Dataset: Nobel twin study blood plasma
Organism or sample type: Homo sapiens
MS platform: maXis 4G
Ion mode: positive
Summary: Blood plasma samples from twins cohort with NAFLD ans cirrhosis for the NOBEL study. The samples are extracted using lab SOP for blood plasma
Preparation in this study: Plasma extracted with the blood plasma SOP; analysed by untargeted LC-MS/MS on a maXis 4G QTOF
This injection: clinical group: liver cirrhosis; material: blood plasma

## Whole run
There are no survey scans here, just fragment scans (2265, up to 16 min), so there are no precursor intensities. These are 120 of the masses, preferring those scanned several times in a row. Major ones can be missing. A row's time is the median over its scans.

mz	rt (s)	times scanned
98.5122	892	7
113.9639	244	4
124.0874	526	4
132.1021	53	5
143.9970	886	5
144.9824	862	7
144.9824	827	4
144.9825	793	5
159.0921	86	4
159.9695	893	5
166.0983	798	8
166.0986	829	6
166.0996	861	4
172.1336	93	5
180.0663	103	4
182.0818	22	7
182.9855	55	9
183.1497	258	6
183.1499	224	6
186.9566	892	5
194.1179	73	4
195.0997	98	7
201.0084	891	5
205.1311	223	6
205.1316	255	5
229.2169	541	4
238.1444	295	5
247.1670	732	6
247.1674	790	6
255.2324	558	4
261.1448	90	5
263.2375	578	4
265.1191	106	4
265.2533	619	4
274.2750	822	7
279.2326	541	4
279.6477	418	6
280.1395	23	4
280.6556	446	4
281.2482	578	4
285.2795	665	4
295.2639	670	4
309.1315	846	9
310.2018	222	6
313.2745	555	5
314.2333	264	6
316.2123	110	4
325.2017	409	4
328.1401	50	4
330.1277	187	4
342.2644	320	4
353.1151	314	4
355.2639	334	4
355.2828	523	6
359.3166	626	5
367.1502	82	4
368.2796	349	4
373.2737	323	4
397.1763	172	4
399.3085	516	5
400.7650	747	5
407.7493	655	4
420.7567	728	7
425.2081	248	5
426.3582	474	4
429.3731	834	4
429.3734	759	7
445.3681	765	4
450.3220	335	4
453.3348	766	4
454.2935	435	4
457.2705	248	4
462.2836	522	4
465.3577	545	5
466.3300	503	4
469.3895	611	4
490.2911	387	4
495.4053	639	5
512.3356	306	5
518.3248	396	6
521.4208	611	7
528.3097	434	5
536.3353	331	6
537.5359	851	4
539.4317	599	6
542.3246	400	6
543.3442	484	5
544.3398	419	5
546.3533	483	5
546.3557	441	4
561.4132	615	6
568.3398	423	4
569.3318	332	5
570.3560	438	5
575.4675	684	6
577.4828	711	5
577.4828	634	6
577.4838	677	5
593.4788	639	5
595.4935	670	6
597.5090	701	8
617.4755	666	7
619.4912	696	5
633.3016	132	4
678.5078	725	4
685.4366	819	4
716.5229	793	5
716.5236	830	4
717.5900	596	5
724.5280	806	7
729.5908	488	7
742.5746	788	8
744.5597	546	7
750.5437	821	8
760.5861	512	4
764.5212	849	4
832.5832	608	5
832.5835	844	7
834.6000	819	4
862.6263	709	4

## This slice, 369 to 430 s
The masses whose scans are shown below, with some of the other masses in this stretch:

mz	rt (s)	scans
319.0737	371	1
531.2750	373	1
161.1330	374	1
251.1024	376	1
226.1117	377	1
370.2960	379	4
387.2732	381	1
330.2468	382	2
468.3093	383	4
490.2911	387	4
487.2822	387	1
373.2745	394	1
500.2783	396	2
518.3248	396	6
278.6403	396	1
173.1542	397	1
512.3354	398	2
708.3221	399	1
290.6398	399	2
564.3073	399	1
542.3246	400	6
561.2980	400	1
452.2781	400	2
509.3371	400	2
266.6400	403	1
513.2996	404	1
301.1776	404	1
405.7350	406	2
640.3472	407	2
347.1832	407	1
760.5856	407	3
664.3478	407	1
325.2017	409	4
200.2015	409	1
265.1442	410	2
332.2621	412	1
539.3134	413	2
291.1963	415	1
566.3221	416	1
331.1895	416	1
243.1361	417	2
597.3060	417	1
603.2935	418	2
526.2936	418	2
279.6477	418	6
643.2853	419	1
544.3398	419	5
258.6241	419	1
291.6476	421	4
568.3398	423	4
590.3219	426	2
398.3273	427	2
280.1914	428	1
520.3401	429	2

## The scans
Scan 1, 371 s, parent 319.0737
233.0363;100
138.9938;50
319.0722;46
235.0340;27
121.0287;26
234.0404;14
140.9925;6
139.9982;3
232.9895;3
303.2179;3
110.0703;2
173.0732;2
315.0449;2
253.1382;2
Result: Level 2: Fenofibric acid | C17H15ClO4 | [M+H]+ | CC(C)(Oc1ccc(C(=O)c2ccc(Cl)cc2)cc1)C(=O)O

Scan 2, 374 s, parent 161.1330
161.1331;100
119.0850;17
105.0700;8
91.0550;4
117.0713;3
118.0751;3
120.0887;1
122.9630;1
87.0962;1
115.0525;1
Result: Ion formula C12H17+; adduct and structure open. Confidence 1.00.
Ranked candidates:
1-[4-(2-methylpropyl)phenyl]ethan-1-ol, CC(C)Cc1ccc(C(C)O)cc1 as [M+H-H2O]+, p=0.20
1-ethenyl-4-(2-methylpropyl)benzene, C=Cc1ccc(CC(C)C)cc1 as [M+H]+, p=0.03
not listed, p=0.77

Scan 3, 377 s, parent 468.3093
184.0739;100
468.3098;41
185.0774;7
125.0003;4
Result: Ion formula C22H47NO7P+; adduct and structure open. Confidence 1.00.

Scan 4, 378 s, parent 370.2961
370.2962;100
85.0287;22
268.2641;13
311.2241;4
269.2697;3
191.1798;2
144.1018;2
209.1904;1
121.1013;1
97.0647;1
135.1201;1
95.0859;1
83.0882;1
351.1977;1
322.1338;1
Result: Lipid: CAR 14:1 (C21H39NO4, [M+H]+).

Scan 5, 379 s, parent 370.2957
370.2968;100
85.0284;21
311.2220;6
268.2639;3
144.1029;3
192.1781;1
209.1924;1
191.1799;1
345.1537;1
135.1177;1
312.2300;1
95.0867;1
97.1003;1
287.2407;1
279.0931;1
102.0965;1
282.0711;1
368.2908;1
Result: Level 3: CAR 14:1 | C21H39NO4 | [M+H]+.

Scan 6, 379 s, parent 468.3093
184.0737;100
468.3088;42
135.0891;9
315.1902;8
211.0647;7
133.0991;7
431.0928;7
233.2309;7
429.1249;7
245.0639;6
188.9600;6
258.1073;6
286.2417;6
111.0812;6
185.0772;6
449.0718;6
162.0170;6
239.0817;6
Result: Ion formula C22H47NO7P+; adduct and structure open. Confidence 0.95.

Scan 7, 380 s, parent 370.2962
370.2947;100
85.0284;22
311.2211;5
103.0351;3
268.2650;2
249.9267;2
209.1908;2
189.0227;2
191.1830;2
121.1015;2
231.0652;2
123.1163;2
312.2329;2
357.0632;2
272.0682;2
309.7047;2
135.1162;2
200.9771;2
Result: Ion formula C21H40NO4+; adduct and structure open. Confidence 0.95.

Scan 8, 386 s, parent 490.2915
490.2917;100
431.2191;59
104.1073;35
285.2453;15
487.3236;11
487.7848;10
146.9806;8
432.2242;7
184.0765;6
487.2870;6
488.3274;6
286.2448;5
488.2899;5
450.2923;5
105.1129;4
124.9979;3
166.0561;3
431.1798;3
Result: [M+Na]+ of LPC 14:0, C22H46NO7P. Confidence 0.94.

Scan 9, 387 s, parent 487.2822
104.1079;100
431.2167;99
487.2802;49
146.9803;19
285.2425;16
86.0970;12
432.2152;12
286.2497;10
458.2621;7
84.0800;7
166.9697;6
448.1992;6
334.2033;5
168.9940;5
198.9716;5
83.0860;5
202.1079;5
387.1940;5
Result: Small ions: 104.1079 C5H14NO+, 86.0970 C5H12N+.

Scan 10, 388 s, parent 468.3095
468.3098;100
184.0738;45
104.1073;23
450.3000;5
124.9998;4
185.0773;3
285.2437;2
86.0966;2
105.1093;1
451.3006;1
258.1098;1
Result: Elutes with scan 8, and together they fit one molecule, C22H46NO7P, as [M+Na]+ there and [M+H]+ here. Lipid: LPC 14:0 (C22H46NO7P, [M+H]+).

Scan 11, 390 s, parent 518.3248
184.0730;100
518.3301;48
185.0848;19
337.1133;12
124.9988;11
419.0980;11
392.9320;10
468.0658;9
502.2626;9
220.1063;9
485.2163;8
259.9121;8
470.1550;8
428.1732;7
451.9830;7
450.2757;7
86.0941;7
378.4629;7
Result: Level 3: LPC 18:3 | C26H48NO7P | [M+H]+.

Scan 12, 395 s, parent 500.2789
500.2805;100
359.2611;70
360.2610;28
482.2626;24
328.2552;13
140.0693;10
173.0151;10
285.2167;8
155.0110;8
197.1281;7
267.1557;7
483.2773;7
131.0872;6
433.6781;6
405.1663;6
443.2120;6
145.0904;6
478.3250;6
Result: LPE 20:5, C25H42NO7P, [M+H]+; lysophosphatidylethanolamine by its class-specific fragments.

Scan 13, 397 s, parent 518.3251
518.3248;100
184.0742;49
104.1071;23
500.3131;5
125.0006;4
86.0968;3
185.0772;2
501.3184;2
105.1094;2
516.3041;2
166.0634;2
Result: Fragments are those of a lysophosphatidylcholine. Mass fits LPC 18:3, C26H48NO7P, as [M+H]+. Double-bond position and branching are not determined.

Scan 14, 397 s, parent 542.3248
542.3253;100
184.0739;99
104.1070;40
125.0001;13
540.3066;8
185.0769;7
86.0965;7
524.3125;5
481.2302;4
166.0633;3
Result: lysophosphatidylcholine; LPC 20:5; C28H48NO7P; [M+H]+.

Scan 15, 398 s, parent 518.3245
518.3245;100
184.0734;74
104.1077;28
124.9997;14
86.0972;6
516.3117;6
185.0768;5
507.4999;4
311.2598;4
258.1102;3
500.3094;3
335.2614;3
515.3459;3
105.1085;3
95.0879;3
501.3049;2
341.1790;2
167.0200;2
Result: Fragments are those of a lysophosphatidylcholine. Mass fits LPC 18:3, C26H48NO7P, as [M+H]+.

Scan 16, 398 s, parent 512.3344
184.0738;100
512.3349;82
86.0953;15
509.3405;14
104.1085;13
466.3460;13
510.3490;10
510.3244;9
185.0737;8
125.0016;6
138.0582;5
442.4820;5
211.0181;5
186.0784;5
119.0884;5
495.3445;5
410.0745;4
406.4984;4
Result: Ion C24H51NO8P+, likely [M+H]+ of C24H50NO8P; structure open. Confidence 0.79.

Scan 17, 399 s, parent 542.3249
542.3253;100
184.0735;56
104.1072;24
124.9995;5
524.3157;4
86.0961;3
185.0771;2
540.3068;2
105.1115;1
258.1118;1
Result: Fragments are those of a lysophosphatidylcholine. Mass fits LPC 20:5, C28H48NO7P, as [M+H]+.

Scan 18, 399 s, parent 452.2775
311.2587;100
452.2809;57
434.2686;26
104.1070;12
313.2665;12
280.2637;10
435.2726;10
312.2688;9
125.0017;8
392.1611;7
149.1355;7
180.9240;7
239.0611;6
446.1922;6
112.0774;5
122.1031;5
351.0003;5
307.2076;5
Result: lysophosphatidylethanolamine; LPE 16:1; C21H42NO7P; [M+H]+.

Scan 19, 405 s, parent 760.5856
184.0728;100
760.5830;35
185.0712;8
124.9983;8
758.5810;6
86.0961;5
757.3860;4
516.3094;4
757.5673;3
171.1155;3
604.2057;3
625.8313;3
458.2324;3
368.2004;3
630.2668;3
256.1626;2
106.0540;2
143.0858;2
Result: Lipid: PC 34:1 (C42H82NO8P, [M+H]+). Sum composition; the individual chains are not resolved.

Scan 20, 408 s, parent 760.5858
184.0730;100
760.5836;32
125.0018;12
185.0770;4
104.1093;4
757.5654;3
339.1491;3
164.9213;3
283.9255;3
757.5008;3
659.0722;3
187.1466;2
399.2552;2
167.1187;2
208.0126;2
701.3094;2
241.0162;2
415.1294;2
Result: phosphatidylcholine; PC 34:1; C42H82NO8P; [M+H]+.

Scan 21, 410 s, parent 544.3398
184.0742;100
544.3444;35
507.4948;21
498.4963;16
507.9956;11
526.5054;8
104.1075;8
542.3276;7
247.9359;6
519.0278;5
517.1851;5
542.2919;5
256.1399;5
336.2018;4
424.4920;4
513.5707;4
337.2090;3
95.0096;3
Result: LPC 20:4, C28H50NO7P, [M+H]+; lysophosphatidylcholine by its class-specific fragments.

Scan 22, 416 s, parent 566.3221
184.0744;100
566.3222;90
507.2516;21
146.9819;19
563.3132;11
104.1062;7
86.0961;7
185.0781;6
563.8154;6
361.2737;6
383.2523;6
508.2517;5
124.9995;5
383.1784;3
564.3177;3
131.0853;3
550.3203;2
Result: Appears at about the same time as scan 21, and the two masses fit one molecule, C28H50NO7P, as [M+H]+ there and [M+Na]+ here. The ion is then C28H50NNaO7P+.

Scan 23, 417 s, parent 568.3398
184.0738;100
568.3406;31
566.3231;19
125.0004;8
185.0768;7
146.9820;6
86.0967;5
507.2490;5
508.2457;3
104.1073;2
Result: Ion formula C30H51NO7P+; adduct and structure open. Confidence 0.99. Class: Glycerophospholipids.

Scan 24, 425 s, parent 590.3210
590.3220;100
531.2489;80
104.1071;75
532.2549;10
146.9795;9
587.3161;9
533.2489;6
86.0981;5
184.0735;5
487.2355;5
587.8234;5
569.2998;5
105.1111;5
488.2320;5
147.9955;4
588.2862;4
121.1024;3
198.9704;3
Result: Likely the lipid LPC 22:6 (C30H50NO7P, [M+Na]+). Confidence 0.80.

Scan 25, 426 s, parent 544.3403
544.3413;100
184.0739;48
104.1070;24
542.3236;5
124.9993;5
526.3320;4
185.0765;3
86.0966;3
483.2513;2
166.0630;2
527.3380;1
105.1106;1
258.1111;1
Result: Lipid: LPC 20:4 (C28H50NO7P, [M+H]+).

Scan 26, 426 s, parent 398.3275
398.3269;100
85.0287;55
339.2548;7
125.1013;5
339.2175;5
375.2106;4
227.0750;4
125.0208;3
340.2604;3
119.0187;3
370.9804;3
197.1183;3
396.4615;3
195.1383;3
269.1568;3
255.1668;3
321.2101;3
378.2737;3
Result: Ion formula C23H44NO4+; adduct and structure open. Confidence 0.96. Class: Fatty Acyls.

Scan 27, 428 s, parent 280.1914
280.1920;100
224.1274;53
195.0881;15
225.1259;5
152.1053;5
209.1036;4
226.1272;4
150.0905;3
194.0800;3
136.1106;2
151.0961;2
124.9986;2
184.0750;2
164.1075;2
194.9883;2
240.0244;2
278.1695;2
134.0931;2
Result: Ion formula C16H26NO3+; adduct and structure open. A better scan would help confirm this.

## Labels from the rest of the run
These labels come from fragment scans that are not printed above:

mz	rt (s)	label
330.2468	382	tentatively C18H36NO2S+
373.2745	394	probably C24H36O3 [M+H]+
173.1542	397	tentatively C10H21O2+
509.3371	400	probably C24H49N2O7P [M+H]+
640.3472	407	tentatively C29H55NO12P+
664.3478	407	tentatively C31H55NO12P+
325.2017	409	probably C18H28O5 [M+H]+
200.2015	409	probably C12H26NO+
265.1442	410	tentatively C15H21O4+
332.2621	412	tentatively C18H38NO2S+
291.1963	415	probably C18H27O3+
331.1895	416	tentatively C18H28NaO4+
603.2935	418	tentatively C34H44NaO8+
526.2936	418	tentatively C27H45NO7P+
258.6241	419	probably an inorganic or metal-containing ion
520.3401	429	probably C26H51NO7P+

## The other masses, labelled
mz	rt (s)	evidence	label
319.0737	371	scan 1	putatively Fenofibric acid, C17H15ClO4 [M+H]+
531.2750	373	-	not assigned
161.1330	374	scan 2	C12H17+
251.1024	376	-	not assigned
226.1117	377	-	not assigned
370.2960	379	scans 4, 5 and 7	CAR 14:1, C21H39NO4 [M+H]+
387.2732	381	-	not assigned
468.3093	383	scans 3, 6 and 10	LPC 14:0, C22H46NO7P [M+H]+
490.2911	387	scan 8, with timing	probably [M+Na]+ of the molecule that gives 468.3093 (LPC 14:0)
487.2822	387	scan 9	not assigned
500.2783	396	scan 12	LPE 20:5, C25H42NO7P [M+H]+
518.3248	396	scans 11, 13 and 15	LPC 18:3, C26H48NO7P [M+H]+
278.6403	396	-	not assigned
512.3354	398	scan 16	probably C24H50NO8P [M+H]+
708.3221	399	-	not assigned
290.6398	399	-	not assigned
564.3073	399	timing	probably [M+Na]+ of the molecule that gives 542.3246 (LPC 20:5)
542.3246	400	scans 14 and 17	LPC 20:5, C28H48NO7P [M+H]+
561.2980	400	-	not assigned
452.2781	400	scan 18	LPE 16:1, C21H42NO7P [M+H]+
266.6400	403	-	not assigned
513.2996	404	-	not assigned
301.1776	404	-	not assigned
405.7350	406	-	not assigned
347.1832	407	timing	probably [M+Na]+ of the molecule that gives 325.2017 (C18H28O5)
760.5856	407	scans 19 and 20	PC 34:1, C42H82NO8P [M+H]+
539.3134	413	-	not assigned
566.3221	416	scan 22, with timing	probably [M+Na]+ of the molecule that gives 544.3398 (LPC 20:4)
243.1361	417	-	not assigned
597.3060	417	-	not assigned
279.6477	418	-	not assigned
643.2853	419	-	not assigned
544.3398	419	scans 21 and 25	LPC 20:4, C28H50NO7P [M+H]+
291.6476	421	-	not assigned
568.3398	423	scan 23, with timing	probably [M+H]+ of the molecule that gives 590.3219 (likely LPC 22:6)
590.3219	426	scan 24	likely LPC 22:6, C30H50NO7P [M+Na]+
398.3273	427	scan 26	C23H44NO4+
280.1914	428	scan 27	probably C16H26NO3+

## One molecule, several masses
- At 383 s, 2 masses probably come from one molecule, LPC 14:0 (C22H46NO7P): 468.3093 [M+H]+ and 490.2911 [M+Na]+.
- At 400 s, 2 masses probably come from one molecule, LPC 20:5 (C28H48NO7P): 542.3246 [M+H]+ and 564.3073 [M+Na]+.
- At 409 s, 2 masses probably come from one molecule, C18H28O5: 325.2017 [M+H]+ and 347.1832 [M+Na]+.
- At 419 s, 2 masses probably come from one molecule, LPC 20:4 (C28H50NO7P): 544.3398 [M+H]+ and 566.3221 [M+Na]+.
- At 426 s, 2 masses probably come from one molecule, likely LPC 22:6 (C30H50NO7P): 590.3219 [M+Na]+ and 568.3398 [M+H]+.